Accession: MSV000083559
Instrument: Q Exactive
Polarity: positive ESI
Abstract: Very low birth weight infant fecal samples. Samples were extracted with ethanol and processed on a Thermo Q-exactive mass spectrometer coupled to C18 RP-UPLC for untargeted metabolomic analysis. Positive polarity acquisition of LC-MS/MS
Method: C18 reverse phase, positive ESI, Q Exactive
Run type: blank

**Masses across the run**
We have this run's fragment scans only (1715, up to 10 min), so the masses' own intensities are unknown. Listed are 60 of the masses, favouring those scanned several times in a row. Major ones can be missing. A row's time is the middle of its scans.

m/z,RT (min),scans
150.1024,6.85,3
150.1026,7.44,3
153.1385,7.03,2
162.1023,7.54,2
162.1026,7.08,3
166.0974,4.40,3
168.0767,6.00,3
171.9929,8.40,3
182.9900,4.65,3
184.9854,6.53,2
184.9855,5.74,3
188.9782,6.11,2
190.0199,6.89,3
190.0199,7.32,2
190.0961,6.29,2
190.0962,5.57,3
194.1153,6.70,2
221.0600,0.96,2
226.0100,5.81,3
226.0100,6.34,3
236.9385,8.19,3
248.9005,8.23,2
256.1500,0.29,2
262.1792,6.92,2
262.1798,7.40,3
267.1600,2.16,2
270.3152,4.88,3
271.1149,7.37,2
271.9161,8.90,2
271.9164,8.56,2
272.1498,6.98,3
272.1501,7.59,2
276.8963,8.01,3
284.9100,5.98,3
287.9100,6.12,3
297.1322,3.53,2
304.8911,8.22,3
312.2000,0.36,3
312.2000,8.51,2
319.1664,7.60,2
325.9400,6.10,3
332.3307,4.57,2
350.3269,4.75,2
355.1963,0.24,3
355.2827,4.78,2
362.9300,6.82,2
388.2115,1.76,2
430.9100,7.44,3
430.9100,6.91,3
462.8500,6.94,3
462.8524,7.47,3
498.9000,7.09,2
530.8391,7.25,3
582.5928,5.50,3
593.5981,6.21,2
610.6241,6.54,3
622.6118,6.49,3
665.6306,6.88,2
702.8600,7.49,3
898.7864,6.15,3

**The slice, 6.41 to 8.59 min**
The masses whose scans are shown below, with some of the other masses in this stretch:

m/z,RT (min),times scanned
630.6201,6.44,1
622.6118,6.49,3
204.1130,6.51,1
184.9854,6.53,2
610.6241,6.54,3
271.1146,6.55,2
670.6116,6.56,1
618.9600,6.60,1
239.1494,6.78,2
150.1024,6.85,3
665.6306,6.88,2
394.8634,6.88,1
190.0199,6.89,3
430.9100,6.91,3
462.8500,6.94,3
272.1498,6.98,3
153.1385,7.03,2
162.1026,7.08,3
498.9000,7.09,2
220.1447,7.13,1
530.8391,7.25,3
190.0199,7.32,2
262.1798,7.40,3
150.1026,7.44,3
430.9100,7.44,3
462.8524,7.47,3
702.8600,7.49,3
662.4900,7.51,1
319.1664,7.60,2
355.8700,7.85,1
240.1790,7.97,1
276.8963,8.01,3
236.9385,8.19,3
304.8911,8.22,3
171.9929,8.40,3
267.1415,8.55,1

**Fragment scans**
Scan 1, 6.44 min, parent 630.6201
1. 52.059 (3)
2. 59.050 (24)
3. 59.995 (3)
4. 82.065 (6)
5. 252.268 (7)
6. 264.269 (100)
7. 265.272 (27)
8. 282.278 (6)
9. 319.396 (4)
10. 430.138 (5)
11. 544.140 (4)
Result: Level 3: Cer 18:1;O2/24:1 | C42H81NO3 | [M+H-H2O]+.
Annotated peaks:
- 59.050 C3H7O+
- 82.065 C5H8N+
- 252.268 C17H34N+
- 264.269 C18H34N+
- 282.278 C18H36NO+

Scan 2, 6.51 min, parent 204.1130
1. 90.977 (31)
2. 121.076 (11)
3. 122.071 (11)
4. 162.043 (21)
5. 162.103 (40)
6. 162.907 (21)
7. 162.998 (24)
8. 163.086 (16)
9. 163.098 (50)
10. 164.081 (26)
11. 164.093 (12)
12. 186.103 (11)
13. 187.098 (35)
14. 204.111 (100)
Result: Losses from the precursor: H2O to 186.103, C2H2O to 162.103. Low-mass fragments fit 122.071 C6H8N3+, 121.076 C7H9N2+.

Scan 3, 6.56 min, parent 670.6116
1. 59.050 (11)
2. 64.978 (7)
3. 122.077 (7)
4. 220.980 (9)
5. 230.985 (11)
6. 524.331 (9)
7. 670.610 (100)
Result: Ion formula probably C42H81NNaO3+. Another ion of the same compound would help confirm this.

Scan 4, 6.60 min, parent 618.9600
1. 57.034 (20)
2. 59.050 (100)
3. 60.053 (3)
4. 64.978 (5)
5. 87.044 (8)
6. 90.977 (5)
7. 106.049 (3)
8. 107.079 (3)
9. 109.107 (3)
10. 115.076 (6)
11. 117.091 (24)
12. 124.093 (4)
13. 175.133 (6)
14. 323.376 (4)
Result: Low-mass fragments fit 115.076 C6H11O2+, 87.044 C4H7O2+, 59.050 C3H7O+, 57.034 C3H5O+.

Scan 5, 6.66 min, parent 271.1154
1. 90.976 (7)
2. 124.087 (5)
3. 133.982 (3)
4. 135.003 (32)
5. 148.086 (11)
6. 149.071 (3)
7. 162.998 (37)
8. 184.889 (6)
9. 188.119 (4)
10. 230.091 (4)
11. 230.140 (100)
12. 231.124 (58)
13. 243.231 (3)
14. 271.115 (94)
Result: Low-mass fragments fit 148.086 C8H10N3+, 124.087 C6H10N3+.

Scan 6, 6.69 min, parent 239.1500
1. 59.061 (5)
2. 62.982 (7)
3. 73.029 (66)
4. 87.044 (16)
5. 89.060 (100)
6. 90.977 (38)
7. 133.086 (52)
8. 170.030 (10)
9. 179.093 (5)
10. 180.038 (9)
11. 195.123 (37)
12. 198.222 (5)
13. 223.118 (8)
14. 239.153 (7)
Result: [M+H]+ of C10H22O6, probably pentaethylene glycol, OCCOCCOCCOCCOCCO. Estimated probability 0.85.
Annotated peaks:
- 73.029 C3H5O2+
- 87.044 C4H7O2+
- 89.060 C4H9O2+ (piece *CCOCCO)
- 133.086 C6H13O3+ (piece *CCOCCOCCO)
- 195.123 C8H19O5+ (loss of C2H4O)
- 223.118 C9H19O6+ (loss of CH4)
Structure candidates for C10H22O6 [M+H]+, most likely first:
- pentaethylene glycol, OCCOCCOCCOCCOCCO, p=0.85
- not listed, p=0.15

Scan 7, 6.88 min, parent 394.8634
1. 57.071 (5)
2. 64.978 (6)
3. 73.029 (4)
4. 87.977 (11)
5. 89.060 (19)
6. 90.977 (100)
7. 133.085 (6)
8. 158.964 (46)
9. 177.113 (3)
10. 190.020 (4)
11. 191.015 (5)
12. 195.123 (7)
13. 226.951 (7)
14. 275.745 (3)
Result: Reads as inorganic or metal-containing ion. Estimated probability 0.80.

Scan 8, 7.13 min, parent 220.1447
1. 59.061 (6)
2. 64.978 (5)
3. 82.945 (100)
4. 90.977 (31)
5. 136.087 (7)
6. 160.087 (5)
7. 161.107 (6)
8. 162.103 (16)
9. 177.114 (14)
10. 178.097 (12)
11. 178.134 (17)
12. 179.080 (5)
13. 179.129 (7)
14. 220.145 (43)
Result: Ion formula probably C12H18N3O+. Another ion of the same compound would help confirm this.

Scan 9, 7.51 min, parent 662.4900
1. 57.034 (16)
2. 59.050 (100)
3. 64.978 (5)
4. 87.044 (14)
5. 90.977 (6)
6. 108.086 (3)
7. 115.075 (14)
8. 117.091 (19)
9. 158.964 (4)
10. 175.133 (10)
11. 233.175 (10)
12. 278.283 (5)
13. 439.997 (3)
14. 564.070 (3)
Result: Low-mass fragments fit 87.044 C4H7O2+, 59.050 C3H7O+, 57.034 C3H5O+. Formula candidates: C39H69NO5P+, score 0.38.

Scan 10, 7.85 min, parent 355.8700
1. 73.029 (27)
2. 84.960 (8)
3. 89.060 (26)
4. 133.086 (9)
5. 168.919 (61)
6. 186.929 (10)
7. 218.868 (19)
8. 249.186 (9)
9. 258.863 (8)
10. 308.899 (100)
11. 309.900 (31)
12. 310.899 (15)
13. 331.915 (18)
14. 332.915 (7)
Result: Reads as inorganic or metal-containing ion. Estimated probability 0.80.

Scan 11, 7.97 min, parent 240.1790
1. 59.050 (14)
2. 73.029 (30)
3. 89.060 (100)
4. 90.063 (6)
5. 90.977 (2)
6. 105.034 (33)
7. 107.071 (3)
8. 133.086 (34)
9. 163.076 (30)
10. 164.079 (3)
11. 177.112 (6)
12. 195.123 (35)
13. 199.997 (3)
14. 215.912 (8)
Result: [M+NH4]+ of C10H22O5; a weak lead is 3,6,9,12-Tetraoxatetradecan-1-ol, CCOCCOCCOCCOCCO or something close to it. Estimated probability 0.52.
Annotated peaks:
- 59.050 C3H7O+
- 73.029 C3H5O2+
- 89.060 C4H9O2+
- 177.112 C8H17O4+
- 195.123 C8H19O5+ (loss of C2H7N)
Structure candidates for C10H22O5 [M+NH4]+, most likely first:
- 3,6,9,12-Tetraoxatetradecan-1-ol, CCOCCOCCOCCOCCO, p=0.43
- not listed, p=0.57

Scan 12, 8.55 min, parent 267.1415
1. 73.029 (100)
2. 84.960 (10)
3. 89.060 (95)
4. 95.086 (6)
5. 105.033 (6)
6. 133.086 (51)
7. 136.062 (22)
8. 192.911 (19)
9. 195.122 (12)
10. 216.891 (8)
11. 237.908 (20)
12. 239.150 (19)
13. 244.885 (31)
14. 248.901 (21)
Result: Low-mass fragments fit 95.086 C7H11+, 89.060 C4H9O2+, 73.029 C3H5O2+. Possible markers: 89.060 (polyethylene glycol unit).

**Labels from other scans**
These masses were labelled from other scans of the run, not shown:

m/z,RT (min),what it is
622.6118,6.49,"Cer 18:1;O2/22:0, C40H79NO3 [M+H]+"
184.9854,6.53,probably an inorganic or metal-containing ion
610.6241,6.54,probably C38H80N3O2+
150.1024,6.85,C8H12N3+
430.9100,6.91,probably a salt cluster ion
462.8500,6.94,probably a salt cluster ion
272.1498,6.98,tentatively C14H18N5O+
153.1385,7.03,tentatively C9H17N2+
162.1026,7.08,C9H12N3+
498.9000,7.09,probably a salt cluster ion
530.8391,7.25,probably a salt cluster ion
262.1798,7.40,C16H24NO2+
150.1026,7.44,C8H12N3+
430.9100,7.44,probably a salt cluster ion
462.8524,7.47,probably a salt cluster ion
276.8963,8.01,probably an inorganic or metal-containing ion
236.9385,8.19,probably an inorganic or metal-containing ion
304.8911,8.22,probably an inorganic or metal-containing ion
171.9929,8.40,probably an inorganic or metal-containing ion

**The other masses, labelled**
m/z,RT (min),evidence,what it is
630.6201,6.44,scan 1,"Cer 18:1;O2/24:1, C42H81NO3 [M+H-H2O]+"
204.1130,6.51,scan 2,unknown
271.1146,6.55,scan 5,unknown
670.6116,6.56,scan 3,tentatively C42H81NNaO3+
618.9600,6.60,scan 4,unknown
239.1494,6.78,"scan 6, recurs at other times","likely pentaethylene glycol, C10H22O6 [M+H]+, usually a lab contaminant (perhaps background, or a peak's tail)"
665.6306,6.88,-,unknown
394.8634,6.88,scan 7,probably an inorganic or metal-containing ion
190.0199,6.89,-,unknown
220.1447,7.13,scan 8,tentatively C12H18N3O+
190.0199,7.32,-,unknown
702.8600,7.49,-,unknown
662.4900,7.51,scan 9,unknown
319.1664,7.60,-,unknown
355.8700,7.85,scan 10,probably an inorganic or metal-containing ion
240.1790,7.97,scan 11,"tentatively 3,6,9,12-Tetraoxatetradecan-1-ol or an isomer, C10H22O5 [M+NH4]+, usually a lab contaminant"
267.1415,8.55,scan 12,unknown